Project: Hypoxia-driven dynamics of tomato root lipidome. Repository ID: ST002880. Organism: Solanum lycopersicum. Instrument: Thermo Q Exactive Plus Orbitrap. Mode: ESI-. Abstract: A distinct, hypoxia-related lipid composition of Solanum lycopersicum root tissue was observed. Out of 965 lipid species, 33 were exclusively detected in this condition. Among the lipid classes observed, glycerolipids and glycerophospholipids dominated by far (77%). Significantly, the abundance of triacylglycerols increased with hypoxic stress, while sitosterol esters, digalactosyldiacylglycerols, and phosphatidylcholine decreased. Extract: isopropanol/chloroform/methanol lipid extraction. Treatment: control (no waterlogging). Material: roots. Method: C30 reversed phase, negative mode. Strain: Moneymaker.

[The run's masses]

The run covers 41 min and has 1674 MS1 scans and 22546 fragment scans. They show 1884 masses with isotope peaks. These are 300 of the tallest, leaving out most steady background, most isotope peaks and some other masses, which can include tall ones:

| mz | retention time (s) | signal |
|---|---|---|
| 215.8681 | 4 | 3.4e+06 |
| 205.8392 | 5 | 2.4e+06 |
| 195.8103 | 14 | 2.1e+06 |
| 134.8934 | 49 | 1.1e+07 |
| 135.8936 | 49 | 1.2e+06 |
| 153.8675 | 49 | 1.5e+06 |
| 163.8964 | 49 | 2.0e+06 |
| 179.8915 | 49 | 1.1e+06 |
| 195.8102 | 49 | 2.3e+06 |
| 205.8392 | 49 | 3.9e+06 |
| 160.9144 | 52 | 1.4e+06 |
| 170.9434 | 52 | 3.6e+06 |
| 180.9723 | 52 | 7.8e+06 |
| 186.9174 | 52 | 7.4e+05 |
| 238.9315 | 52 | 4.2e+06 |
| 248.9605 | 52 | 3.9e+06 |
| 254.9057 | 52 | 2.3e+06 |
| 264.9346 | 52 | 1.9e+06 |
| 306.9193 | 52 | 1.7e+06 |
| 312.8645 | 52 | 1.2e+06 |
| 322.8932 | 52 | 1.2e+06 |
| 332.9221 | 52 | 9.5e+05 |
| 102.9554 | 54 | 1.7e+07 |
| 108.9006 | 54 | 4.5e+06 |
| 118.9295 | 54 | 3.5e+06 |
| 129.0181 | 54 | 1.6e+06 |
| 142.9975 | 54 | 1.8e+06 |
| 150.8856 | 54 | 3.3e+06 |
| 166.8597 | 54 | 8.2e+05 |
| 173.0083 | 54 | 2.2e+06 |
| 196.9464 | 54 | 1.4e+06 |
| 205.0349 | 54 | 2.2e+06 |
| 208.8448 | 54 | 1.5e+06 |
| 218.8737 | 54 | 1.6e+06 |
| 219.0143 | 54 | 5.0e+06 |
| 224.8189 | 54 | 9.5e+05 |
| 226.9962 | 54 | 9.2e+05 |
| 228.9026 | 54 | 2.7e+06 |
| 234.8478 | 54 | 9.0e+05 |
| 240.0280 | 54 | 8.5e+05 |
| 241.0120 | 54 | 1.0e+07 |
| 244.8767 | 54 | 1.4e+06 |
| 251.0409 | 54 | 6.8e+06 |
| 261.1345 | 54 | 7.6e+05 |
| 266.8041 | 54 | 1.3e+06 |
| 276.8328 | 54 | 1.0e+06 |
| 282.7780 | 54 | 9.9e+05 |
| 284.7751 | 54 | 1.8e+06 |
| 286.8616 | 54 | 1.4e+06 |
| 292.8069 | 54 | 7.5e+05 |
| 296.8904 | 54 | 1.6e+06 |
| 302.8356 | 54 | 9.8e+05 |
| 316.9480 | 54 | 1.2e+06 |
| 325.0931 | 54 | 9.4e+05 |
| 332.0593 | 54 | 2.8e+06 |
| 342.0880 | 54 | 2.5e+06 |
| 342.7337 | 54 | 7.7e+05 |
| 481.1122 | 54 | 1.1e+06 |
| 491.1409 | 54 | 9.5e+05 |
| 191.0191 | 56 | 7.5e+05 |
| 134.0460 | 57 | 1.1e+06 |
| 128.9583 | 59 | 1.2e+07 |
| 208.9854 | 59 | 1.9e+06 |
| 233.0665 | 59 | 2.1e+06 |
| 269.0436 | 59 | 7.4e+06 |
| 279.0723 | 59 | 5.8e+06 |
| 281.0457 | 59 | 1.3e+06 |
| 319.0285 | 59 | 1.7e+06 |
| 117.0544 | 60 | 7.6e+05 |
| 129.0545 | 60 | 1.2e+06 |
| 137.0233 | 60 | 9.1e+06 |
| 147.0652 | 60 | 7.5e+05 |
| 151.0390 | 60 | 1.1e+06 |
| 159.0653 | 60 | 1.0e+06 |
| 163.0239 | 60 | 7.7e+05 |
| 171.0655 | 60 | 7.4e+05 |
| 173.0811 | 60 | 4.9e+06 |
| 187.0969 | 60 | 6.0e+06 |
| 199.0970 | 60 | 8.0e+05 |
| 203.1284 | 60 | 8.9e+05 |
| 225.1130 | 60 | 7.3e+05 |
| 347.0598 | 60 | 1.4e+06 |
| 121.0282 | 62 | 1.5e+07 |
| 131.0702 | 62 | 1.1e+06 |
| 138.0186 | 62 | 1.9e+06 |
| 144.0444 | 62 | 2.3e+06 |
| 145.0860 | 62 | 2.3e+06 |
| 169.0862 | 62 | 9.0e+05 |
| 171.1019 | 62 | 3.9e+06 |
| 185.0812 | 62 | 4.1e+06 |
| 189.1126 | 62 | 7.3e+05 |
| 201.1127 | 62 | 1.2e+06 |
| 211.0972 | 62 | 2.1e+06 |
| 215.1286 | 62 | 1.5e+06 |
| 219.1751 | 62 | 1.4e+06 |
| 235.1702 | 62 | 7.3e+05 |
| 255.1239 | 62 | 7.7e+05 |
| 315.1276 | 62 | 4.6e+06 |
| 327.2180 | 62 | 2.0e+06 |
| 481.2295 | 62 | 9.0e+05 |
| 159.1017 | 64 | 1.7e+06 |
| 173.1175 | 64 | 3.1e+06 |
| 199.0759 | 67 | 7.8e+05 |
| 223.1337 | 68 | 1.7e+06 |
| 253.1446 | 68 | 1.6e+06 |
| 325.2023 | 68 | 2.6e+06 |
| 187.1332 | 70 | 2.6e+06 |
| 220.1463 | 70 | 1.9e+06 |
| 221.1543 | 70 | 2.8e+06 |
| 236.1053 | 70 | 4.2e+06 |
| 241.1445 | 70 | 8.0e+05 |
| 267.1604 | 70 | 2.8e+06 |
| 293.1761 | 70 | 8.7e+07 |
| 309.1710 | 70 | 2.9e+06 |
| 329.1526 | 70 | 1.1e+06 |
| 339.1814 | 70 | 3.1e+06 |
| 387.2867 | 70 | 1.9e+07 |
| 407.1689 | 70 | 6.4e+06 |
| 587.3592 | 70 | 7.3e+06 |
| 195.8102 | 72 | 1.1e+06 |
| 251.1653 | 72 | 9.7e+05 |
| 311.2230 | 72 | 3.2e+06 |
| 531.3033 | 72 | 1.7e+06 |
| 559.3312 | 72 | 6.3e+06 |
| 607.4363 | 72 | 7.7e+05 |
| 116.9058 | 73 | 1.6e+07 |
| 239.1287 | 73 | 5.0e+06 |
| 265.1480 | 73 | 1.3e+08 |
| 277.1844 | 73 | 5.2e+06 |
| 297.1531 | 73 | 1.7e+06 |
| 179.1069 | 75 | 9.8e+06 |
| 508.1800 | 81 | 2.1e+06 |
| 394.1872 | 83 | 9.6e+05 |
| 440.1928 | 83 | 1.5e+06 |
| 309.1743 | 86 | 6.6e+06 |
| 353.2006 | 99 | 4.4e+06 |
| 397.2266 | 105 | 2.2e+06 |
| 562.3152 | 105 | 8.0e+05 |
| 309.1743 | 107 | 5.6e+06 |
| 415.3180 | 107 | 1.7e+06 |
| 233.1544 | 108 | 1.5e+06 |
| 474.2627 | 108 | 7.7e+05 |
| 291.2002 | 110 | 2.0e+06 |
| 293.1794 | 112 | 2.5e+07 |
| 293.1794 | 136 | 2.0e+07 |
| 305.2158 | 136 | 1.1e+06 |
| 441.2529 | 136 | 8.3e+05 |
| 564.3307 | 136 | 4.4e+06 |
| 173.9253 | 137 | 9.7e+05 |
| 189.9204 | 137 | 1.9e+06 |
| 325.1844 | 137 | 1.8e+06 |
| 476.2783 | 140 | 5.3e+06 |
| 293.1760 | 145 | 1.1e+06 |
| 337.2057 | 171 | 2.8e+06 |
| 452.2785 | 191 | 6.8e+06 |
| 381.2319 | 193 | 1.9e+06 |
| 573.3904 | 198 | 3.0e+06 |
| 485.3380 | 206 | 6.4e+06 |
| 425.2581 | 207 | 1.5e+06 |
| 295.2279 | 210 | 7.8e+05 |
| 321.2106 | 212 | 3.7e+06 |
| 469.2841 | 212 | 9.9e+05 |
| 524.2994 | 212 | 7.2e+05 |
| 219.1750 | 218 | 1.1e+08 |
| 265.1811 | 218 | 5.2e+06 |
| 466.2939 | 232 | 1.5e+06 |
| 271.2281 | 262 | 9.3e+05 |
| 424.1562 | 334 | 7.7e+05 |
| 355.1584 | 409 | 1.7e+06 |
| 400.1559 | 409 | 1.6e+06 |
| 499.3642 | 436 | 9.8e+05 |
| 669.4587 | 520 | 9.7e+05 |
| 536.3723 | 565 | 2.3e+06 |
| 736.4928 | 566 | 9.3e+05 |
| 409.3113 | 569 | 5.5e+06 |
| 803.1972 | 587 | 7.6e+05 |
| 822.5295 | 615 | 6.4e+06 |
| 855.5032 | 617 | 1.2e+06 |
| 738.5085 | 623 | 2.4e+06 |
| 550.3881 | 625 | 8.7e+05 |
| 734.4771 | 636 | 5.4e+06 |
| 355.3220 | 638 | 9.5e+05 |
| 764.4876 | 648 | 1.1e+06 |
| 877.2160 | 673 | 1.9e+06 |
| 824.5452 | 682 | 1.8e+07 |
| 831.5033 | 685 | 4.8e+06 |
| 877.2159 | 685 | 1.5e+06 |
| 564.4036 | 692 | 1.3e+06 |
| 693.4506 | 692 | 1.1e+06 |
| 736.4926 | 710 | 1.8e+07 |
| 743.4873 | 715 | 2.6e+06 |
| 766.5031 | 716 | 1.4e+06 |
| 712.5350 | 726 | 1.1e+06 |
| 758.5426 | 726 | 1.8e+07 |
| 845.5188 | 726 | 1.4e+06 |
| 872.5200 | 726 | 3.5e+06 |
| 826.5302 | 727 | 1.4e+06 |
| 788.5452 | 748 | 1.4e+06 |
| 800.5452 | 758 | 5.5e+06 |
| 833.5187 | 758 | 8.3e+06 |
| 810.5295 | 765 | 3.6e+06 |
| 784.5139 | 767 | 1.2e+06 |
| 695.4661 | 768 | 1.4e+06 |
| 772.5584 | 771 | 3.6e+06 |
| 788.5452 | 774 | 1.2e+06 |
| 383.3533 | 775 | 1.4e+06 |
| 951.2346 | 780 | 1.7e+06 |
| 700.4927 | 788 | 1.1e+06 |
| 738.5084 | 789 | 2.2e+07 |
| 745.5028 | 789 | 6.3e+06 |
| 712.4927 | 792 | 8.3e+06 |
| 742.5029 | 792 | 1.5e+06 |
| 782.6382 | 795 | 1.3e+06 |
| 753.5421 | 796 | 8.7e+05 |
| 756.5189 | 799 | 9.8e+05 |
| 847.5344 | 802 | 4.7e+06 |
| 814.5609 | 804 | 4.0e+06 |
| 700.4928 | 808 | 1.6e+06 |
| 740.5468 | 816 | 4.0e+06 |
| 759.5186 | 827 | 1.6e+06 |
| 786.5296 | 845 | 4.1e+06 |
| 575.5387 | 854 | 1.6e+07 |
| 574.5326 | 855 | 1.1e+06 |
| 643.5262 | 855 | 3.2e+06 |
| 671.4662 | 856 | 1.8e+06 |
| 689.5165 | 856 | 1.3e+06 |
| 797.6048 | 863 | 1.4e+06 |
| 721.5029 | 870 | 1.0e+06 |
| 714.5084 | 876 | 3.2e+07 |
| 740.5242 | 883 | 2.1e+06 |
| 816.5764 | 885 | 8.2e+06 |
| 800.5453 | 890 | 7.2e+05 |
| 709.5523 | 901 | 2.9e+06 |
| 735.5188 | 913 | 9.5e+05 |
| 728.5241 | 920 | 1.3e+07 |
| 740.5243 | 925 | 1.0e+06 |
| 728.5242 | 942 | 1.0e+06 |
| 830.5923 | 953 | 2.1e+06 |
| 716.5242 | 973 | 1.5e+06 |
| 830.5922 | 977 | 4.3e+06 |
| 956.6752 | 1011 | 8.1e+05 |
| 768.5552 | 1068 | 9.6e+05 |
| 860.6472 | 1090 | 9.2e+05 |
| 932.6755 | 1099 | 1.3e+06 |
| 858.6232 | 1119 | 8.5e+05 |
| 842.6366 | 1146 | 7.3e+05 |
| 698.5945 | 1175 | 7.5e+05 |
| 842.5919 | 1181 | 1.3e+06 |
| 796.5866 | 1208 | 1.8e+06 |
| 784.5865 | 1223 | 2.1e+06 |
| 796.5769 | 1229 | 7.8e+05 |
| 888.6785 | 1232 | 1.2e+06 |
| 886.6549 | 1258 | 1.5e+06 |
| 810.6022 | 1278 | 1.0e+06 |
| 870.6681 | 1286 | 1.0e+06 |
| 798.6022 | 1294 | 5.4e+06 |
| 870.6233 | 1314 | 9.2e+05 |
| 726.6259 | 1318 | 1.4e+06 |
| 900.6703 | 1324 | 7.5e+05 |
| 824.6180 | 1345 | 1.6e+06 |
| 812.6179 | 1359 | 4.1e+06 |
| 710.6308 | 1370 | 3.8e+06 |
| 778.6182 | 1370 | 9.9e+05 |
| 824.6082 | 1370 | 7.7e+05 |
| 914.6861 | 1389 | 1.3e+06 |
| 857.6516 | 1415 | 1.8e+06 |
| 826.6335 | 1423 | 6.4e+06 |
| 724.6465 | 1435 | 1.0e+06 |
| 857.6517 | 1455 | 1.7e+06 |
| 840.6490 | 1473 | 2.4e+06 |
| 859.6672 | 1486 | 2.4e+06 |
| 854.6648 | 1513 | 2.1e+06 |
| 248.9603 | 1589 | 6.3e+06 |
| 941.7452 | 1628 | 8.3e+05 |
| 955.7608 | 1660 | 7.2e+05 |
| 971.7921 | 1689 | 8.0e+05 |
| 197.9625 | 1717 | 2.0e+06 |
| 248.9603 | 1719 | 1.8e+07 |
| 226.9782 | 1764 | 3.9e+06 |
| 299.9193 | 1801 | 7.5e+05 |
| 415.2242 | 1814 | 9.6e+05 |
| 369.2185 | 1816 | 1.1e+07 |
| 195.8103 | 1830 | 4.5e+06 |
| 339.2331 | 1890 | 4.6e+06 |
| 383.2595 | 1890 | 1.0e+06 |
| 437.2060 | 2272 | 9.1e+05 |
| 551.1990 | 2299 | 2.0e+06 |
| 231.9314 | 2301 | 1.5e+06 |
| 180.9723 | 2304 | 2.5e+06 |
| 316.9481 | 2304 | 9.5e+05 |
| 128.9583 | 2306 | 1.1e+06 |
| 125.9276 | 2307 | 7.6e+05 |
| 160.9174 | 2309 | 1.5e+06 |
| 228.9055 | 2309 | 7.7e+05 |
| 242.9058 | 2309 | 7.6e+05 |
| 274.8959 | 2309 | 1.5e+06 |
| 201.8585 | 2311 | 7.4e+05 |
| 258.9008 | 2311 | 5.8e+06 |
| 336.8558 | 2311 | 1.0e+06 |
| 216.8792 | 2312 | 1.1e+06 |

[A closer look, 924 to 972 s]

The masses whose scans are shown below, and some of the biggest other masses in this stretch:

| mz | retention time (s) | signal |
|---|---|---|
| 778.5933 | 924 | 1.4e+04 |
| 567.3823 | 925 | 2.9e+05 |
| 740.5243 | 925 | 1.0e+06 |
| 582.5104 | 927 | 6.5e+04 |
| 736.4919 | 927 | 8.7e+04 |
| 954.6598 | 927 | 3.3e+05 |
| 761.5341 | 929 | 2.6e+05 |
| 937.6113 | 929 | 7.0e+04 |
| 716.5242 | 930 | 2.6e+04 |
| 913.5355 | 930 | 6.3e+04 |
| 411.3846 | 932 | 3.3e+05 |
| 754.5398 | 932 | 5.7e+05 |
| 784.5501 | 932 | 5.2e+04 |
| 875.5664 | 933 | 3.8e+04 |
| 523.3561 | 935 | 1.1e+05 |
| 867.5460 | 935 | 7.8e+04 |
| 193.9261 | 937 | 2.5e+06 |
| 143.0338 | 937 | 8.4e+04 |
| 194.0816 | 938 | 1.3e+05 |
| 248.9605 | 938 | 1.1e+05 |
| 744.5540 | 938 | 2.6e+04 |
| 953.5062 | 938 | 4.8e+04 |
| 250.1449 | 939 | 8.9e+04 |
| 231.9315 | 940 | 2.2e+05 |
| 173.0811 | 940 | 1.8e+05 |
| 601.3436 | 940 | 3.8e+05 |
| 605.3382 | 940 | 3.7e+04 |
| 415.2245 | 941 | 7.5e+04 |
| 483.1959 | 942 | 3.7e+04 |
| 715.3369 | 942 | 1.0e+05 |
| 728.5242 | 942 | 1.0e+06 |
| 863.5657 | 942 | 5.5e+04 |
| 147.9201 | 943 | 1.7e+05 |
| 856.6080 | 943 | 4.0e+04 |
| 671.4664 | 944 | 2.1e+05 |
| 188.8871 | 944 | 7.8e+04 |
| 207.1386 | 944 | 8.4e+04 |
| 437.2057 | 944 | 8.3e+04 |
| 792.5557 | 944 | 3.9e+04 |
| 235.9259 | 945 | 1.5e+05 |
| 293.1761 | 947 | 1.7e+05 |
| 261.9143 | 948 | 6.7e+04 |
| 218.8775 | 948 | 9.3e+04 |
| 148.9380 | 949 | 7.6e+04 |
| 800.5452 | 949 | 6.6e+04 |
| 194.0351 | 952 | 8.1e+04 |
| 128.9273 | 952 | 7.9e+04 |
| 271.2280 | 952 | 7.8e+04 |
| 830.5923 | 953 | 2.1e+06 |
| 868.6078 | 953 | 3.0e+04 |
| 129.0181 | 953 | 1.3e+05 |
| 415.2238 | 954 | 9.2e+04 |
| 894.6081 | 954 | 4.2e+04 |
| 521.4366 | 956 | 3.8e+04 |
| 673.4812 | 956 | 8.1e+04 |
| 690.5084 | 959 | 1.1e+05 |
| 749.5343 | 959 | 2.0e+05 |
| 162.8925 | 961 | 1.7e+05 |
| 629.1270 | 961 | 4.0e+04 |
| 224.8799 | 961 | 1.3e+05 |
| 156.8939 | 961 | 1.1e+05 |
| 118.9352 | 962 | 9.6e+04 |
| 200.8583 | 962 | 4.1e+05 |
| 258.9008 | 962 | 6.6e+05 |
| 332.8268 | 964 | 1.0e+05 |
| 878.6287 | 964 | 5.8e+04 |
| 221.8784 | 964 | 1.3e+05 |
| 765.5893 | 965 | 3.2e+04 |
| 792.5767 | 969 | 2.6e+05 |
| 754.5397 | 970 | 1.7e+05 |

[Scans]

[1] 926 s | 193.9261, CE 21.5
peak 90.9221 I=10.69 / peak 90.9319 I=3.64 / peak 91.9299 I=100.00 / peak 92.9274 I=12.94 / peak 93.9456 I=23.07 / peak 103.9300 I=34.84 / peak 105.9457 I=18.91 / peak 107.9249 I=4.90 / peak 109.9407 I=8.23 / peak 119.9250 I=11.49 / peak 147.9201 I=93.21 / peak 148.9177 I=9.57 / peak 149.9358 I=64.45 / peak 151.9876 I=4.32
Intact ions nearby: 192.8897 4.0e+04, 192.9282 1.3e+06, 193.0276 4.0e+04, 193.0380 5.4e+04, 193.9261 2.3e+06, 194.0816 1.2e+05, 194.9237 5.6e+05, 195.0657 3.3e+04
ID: Reads as inorganic or metal-containing ion. Confidence 0.80.

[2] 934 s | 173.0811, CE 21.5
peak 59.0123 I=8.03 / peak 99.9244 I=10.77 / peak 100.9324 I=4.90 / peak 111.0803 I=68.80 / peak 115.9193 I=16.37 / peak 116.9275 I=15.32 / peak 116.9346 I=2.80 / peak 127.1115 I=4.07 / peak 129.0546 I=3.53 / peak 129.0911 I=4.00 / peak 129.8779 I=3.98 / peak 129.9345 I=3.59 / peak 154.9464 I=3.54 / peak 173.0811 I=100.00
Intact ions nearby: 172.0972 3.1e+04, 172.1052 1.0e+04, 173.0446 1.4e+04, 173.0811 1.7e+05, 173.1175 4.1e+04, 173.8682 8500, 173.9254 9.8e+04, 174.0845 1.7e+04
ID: Reads as inorganic or metal-containing ion. This scan alone may not settle the call. Confidence 0.78.

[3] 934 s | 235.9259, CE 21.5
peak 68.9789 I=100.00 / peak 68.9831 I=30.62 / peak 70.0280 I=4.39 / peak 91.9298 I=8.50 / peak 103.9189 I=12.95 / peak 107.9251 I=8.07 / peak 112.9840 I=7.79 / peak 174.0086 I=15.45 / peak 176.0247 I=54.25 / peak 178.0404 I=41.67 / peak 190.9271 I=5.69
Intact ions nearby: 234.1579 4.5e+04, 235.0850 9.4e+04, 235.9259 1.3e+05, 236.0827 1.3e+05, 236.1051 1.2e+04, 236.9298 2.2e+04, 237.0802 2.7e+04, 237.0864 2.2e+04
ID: Reads as inorganic or metal-containing ion. This scan alone may not settle the call. Confidence 0.78. The spectrum may be mixed.

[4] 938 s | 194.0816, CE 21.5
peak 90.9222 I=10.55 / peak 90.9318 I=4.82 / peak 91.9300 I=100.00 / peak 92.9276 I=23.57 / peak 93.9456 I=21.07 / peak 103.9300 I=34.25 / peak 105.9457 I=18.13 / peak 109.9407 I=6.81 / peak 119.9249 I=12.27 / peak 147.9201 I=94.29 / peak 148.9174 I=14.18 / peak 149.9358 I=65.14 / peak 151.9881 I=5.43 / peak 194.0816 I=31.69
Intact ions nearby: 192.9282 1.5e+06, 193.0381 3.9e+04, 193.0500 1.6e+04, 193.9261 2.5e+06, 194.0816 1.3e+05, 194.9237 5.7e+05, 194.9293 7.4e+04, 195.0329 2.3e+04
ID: Reads as inorganic or metal-containing ion. Confidence 0.80. The spectrum may be mixed.

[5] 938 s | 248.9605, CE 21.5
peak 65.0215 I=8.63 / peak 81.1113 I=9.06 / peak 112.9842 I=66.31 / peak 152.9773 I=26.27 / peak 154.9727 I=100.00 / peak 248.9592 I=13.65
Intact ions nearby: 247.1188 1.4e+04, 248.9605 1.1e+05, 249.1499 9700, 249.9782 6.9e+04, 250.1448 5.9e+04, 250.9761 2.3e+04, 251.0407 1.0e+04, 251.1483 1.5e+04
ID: Reads as inorganic or metal-containing ion. Confidence 0.80.

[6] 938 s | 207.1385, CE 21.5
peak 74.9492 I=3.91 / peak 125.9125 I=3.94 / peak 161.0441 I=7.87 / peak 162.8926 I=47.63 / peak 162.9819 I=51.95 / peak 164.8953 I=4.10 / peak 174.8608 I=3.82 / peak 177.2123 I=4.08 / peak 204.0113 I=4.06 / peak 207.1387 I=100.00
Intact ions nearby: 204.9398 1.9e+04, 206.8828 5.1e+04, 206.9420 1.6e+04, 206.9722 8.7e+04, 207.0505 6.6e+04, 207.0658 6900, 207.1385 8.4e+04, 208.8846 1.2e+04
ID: Reads as inorganic or metal-containing ion. Confidence 0.80. The spectrum may be mixed.

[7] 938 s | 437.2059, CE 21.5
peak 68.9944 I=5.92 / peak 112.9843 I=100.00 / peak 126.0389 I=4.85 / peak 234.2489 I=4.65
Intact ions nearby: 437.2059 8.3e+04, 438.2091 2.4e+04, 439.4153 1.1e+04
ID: Tentative composition C23H30N2NaO5-. This ion alone may not settle the call.

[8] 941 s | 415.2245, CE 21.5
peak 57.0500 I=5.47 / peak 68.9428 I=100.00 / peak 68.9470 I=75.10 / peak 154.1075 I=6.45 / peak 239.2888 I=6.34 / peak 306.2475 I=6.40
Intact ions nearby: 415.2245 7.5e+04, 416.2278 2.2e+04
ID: Tentative composition C23H31N2O5-. This ion alone may not settle the call. Much of the strong signal is not assigned to this ion.

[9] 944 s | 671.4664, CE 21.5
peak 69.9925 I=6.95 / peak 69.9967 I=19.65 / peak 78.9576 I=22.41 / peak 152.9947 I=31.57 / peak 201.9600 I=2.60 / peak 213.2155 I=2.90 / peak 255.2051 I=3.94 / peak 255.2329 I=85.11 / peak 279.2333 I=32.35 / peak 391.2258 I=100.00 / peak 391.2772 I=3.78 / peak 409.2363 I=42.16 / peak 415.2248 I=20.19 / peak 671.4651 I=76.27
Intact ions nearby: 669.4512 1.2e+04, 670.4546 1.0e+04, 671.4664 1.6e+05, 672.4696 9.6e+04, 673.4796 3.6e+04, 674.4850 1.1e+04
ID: Fragments are those of a phosphatidic acid. Mass fits PA 16:0_18:2, C37H69O8P, as [M-H]-. Double-bond positions are not determined.
Fragment ions:
671.4651 precursor
415.2248 C21H36O6P-
409.2363 C19H38O7P-
391.2258 C19H36O6P-
279.2333 C18H31O2-
255.2329 C16H31O2-

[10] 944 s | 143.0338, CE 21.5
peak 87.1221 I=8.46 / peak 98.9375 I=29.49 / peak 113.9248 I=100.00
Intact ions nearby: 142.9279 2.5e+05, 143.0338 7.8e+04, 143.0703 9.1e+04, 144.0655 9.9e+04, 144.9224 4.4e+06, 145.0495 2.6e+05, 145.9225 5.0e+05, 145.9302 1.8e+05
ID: Reads as inorganic or metal-containing ion. This scan alone may not settle the call. Confidence 0.78. The spectrum may be mixed.

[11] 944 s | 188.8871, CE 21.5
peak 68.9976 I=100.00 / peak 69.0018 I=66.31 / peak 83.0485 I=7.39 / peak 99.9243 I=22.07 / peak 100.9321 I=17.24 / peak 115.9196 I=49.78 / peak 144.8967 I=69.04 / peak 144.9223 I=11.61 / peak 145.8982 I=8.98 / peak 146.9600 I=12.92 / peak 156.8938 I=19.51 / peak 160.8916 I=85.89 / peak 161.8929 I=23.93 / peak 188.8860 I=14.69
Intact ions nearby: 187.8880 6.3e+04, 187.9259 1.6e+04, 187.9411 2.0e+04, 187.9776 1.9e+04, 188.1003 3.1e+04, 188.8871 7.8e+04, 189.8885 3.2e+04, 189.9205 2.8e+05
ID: Reads as inorganic or metal-containing ion. Confidence 0.80.

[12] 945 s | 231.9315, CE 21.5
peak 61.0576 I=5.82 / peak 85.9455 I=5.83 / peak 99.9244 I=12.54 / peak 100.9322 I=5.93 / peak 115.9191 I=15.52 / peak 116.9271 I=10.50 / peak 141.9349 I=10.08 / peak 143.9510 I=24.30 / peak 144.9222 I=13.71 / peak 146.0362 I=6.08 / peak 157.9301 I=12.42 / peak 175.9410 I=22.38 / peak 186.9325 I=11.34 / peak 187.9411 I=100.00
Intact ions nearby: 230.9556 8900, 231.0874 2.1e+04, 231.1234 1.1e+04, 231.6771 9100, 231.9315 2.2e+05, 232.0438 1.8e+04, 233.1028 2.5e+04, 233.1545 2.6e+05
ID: Reads as inorganic or metal-containing ion. Confidence 0.80.

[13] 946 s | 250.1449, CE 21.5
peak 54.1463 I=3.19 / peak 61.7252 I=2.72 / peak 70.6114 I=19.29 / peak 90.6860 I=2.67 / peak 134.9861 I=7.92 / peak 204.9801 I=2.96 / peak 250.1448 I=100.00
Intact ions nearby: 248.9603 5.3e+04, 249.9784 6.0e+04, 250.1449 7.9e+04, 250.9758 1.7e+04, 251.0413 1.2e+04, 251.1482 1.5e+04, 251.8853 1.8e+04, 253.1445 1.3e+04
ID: Reads as inorganic or metal-containing ion. This scan alone may not settle the call. Confidence 0.78.

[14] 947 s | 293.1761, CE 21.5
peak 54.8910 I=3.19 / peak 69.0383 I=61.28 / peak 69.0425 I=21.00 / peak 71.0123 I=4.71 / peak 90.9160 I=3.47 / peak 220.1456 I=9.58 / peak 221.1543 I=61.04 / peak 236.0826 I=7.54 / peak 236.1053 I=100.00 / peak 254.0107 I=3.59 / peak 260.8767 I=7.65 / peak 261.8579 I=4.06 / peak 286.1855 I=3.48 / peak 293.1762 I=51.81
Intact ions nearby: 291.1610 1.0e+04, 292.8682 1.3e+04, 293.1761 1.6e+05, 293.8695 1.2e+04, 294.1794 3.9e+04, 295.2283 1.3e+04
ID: Likely formula C17H26O4 ([M-H]-, ion C17H25O4-). Confidence 0.98.
Fragment ions:
293.1762 precursor
236.1053 C13H16O4-•
221.1543 C14H21O2-

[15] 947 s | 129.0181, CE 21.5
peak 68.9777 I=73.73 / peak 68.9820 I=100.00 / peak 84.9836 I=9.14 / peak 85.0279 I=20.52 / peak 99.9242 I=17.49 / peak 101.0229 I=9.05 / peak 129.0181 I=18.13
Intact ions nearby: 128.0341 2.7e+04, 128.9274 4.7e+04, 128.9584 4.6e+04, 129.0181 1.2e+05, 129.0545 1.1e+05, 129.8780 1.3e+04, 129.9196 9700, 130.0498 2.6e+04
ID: Reads as inorganic or metal-containing ion. Confidence 0.80. The spectrum may be mixed.

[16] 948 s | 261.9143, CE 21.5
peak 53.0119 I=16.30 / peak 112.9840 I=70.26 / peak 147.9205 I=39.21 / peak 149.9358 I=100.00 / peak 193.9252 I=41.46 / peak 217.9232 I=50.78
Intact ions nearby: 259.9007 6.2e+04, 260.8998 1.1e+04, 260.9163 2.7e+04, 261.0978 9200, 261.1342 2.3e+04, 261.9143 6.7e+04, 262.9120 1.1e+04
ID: Reads as inorganic or metal-containing ion. Confidence 0.80.

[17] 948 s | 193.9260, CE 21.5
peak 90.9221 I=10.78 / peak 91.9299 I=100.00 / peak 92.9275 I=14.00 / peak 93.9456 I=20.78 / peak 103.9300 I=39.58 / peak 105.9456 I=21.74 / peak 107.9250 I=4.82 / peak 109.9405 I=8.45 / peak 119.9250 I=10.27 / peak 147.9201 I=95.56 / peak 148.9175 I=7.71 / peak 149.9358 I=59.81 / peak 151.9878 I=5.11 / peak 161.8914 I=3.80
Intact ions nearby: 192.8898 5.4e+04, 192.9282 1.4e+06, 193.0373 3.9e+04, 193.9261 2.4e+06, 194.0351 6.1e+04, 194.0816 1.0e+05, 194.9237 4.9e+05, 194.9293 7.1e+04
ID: Reads as inorganic or metal-containing ion. Confidence 0.80.

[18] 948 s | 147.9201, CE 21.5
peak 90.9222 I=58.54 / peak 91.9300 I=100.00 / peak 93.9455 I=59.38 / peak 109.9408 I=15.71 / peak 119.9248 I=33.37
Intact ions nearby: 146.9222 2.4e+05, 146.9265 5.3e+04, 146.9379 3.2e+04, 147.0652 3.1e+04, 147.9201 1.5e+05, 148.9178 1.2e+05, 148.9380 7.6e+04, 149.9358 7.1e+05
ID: Reads as inorganic or metal-containing ion. Confidence 0.80.

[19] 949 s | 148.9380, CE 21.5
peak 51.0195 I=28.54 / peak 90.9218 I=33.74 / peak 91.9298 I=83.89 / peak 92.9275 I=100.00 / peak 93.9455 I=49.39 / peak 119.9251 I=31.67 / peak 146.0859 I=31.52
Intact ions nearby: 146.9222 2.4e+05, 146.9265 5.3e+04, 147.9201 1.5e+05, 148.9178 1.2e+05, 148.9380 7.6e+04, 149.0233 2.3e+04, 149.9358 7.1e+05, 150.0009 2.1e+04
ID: Reads as inorganic or metal-containing ion. Confidence 0.80. The spectrum may be mixed.

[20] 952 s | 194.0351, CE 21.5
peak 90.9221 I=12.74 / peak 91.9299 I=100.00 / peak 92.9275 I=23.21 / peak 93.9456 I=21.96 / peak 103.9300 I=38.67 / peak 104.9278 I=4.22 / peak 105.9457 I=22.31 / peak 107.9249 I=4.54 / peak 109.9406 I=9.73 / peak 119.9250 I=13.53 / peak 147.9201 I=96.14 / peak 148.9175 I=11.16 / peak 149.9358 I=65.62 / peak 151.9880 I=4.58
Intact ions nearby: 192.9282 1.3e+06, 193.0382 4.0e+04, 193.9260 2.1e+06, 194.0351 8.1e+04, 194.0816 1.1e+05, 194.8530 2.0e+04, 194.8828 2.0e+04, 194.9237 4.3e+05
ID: Reads as inorganic or metal-containing ion. Confidence 0.80. The spectrum may be mixed.

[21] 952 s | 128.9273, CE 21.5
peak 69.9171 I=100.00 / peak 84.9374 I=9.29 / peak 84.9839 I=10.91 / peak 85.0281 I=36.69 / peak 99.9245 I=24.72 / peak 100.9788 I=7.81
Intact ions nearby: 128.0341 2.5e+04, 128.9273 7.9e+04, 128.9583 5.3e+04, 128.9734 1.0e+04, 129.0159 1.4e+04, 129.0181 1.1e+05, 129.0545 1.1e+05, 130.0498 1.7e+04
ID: Reads as inorganic or metal-containing ion. Confidence 0.80. The spectrum may be mixed.

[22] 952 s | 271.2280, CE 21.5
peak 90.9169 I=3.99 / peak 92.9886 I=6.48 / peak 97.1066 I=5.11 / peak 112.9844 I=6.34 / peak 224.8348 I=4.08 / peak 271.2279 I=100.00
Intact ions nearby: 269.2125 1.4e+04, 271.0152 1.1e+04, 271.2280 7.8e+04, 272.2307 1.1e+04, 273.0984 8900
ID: Tentative composition C16H31O3-.

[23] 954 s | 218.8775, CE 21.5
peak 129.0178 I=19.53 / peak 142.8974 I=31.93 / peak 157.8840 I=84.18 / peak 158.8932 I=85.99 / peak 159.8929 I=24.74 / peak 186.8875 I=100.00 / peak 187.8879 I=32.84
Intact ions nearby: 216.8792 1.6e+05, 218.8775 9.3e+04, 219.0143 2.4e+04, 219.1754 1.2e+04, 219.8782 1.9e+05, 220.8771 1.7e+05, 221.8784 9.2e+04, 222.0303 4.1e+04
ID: Reads as inorganic or metal-containing ion. Confidence 0.80.

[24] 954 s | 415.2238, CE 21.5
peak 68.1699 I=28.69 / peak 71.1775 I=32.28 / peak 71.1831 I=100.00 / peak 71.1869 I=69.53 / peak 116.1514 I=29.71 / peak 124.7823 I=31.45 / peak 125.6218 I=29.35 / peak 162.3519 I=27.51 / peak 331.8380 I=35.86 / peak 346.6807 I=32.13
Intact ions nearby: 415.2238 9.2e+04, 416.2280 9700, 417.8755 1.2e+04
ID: Tentative composition C23H31N2O5-. This ion alone may not settle the call. Much of the strong signal is not assigned to this ion.

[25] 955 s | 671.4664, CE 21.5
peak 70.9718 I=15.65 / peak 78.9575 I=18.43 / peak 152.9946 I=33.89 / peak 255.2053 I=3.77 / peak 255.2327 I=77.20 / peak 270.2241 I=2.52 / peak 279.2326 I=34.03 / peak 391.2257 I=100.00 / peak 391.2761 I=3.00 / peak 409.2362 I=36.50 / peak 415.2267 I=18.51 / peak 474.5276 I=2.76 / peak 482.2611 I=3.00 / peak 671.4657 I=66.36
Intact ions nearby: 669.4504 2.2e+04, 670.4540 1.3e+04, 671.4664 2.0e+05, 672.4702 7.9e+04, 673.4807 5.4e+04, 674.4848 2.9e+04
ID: PA 16:0_18:2, C37H69O8P, [M-H]-; phosphatidic acid by its class-specific fragments. Double-bond positions are not determined.
Fragment ions:
671.4657 precursor
409.2362 C19H38O7P-
391.2257 C19H36O6P-
279.2326 C18H31O2-
255.2327 C16H31O2-

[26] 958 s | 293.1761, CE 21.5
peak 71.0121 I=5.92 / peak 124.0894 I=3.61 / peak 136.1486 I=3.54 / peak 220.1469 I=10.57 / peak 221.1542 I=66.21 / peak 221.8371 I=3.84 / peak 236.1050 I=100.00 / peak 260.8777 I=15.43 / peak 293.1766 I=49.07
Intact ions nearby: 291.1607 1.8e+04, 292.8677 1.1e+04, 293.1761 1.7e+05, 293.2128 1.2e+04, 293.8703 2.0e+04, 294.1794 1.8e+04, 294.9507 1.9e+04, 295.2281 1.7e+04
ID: The ion is C17H25O4-. Confidence 1.00.
Fragment ions:
293.1766 precursor
236.1050 C13H16O4-•
221.1542 C14H21O2-
220.1469 C14H20O2-•

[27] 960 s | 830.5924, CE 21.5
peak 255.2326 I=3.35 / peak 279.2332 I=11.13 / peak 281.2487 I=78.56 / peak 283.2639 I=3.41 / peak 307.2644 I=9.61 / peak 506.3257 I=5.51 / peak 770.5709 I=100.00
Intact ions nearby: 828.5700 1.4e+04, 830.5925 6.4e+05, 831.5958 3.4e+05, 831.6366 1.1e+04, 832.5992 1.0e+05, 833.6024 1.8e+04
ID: Fragments are those of a phosphatidylcholine. Mass fits PC 18:1_18:1, C44H84NO8P, as [M+HCOO]-.
Fragment ions:
770.5709 C43H81NO8P-
506.3257 C25H49NO7P-
307.2644 C20H35O2-
281.2487 C18H33O2-
279.2332 C18H31O2-

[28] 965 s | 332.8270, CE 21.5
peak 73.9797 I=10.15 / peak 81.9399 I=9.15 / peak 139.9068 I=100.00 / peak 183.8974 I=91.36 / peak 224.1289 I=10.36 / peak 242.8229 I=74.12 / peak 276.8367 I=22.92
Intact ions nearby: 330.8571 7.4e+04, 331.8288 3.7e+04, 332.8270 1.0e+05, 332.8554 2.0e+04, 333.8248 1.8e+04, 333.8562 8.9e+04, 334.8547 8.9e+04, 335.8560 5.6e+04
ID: Reads as inorganic or metal-containing ion. Confidence 0.80.

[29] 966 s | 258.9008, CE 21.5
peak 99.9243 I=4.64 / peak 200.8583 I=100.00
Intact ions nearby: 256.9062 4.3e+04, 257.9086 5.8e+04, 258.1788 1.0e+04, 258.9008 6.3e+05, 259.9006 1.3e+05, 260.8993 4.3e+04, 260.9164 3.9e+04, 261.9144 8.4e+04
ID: Reads as inorganic or metal-containing ion. This scan alone may not settle the call. Confidence 0.78.

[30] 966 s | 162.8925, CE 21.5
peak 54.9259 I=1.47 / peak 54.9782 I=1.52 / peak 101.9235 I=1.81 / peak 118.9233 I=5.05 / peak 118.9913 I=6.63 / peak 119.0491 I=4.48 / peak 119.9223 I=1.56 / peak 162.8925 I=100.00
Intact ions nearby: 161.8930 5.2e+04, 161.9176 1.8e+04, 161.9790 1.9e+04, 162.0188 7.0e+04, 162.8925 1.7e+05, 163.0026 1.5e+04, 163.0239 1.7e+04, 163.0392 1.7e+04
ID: Reads as inorganic or metal-containing ion. This scan alone may not settle the call. Confidence 0.78.

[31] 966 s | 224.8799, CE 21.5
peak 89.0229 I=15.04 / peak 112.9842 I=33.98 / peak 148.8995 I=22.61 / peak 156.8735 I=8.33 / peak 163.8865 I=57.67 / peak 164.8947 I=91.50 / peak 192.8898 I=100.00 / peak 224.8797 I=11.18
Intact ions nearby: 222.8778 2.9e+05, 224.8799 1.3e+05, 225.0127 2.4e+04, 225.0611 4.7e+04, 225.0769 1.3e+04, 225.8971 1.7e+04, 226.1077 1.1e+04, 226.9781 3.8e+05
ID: Reads as inorganic or metal-containing ion. Confidence 0.80.

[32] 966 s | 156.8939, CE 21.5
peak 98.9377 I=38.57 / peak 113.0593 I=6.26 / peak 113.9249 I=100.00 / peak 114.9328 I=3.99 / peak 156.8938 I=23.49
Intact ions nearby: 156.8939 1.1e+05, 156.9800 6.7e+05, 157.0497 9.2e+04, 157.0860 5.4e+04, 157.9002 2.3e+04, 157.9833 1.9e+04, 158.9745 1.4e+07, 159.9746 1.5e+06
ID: Reads as inorganic or metal-containing ion. Confidence 0.80. The spectrum may be mixed.

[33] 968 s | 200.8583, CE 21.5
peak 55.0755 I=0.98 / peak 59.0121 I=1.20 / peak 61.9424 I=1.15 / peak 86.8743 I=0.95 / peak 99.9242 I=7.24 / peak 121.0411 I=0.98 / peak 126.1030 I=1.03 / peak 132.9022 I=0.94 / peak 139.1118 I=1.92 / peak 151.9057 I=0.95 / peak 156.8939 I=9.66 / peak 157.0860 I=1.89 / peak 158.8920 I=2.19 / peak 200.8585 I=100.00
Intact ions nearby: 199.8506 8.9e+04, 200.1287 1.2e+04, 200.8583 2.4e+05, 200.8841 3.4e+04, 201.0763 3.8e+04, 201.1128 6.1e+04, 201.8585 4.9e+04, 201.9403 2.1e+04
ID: Reads as inorganic or metal-containing ion. Confidence 0.80.

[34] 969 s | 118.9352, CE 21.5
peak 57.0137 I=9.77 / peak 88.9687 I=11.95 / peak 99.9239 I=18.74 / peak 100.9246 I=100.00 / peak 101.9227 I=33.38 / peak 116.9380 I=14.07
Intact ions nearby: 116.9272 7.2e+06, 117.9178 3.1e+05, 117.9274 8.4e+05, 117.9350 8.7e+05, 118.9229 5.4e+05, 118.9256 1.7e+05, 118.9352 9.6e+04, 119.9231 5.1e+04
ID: Reads as inorganic or metal-containing ion. This scan alone may not settle the call. Confidence 0.78. The spectrum may be mixed.

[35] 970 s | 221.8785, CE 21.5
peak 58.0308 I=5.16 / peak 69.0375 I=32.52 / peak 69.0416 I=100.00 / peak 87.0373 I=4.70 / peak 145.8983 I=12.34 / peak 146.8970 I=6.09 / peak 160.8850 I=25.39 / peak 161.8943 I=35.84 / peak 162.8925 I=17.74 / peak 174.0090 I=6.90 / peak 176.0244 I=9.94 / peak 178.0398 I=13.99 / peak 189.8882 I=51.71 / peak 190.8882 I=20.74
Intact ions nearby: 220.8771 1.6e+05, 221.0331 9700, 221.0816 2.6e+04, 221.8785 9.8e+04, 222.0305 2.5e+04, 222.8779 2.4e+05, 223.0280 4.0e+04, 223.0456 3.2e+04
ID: Reads as inorganic or metal-containing ion. Confidence 0.80.

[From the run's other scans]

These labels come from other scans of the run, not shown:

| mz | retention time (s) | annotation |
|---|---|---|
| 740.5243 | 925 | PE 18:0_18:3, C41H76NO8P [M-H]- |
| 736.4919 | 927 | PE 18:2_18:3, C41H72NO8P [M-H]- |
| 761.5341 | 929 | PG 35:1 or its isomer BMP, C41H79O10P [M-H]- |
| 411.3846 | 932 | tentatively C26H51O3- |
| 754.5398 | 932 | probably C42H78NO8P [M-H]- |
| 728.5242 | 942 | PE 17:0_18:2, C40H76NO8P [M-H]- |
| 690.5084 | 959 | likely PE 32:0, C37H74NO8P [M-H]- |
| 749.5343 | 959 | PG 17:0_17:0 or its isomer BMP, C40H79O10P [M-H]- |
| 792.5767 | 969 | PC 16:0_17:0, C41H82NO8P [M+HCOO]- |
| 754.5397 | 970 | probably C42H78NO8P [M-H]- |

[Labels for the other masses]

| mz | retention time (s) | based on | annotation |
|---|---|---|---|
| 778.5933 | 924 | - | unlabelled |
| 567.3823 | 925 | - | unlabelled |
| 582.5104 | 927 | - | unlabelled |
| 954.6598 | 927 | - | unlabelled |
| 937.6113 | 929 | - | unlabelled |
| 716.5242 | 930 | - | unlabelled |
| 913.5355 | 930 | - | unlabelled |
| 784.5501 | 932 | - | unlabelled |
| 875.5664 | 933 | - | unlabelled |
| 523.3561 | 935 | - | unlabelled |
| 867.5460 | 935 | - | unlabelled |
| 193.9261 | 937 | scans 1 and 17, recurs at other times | probably an inorganic or metal-containing ion (perhaps background, or a peak's tail) |
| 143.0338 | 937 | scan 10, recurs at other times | probably an inorganic or metal-containing ion (perhaps background, or a peak's tail) |
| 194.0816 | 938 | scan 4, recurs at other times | probably an inorganic or metal-containing ion (perhaps background, or a peak's tail) |
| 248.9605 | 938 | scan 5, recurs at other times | probably an inorganic or metal-containing ion (perhaps background, or a peak's tail) |
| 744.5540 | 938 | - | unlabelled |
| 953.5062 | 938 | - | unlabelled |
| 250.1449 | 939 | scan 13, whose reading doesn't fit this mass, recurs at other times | unlabelled (perhaps background, or a peak's tail) |
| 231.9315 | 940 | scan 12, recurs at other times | probably an inorganic or metal-containing ion (perhaps background, or a peak's tail) |
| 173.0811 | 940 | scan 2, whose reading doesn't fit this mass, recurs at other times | unlabelled (perhaps background, or a peak's tail) |
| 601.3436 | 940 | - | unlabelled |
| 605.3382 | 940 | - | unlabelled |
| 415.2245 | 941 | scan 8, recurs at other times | tentatively C23H31N2O5- (the spectrum may be mixed) (perhaps background, or a peak's tail) |
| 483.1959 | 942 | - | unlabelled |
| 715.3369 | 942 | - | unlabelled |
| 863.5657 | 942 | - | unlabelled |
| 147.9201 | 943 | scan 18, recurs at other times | probably an inorganic or metal-containing ion (perhaps background, or a peak's tail) |
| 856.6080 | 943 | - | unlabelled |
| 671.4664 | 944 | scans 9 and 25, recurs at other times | PA 16:0_18:2, C37H69O8P [M-H]- (perhaps background, or a peak's tail) |
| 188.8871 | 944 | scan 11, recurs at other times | probably an inorganic or metal-containing ion (perhaps background, or a peak's tail) |
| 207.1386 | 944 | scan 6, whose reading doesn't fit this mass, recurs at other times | unlabelled (perhaps background, or a peak's tail) |
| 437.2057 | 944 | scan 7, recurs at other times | tentatively C23H30N2NaO5- (perhaps background, or a peak's tail) |
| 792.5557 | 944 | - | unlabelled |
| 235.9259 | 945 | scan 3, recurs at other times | probably an inorganic or metal-containing ion (perhaps background, or a peak's tail) |
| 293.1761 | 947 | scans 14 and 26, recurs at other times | probably C17H26O4 [M-H]- (perhaps background, or a peak's tail) |
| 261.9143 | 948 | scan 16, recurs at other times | probably an inorganic or metal-containing ion (perhaps background, or a peak's tail) |
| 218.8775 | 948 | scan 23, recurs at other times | probably an inorganic or metal-containing ion (perhaps background, or a peak's tail) |
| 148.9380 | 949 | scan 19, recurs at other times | probably an inorganic or metal-containing ion (perhaps background, or a peak's tail) |
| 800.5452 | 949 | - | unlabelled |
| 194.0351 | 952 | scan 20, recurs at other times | probably an inorganic or metal-containing ion (perhaps background, or a peak's tail) |
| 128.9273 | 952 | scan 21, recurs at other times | probably an inorganic or metal-containing ion (perhaps background, or a peak's tail) |
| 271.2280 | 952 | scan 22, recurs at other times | tentatively C16H31O3- (perhaps background, or a peak's tail) |
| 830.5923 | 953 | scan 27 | PC 18:1_18:1, C44H84NO8P [M+HCOO]- |
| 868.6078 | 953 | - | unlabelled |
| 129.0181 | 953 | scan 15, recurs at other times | probably an inorganic or metal-containing ion (perhaps background, or a peak's tail) |
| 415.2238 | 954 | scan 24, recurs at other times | tentatively C23H31N2O5- (the spectrum may be mixed) (perhaps background, or a peak's tail) |
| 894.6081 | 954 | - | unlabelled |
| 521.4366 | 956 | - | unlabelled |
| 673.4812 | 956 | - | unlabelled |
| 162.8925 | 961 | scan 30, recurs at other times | probably an inorganic or metal-containing ion (perhaps background, or a peak's tail) |
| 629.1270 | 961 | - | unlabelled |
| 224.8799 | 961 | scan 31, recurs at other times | probably an inorganic or metal-containing ion (perhaps background, or a peak's tail) |
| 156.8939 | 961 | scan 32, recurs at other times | probably an inorganic or metal-containing ion (perhaps background, or a peak's tail) |
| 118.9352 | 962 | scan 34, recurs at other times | probably an inorganic or metal-containing ion (perhaps background, or a peak's tail) |
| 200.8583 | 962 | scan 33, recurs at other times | probably an inorganic or metal-containing ion (perhaps background, or a peak's tail) |
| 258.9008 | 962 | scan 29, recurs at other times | probably an inorganic or metal-containing ion (perhaps background, or a peak's tail) |
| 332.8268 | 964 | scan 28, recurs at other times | probably an inorganic or metal-containing ion (perhaps background, or a peak's tail) |
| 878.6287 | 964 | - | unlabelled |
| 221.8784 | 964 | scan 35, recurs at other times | probably an inorganic or metal-containing ion (perhaps background, or a peak's tail) |
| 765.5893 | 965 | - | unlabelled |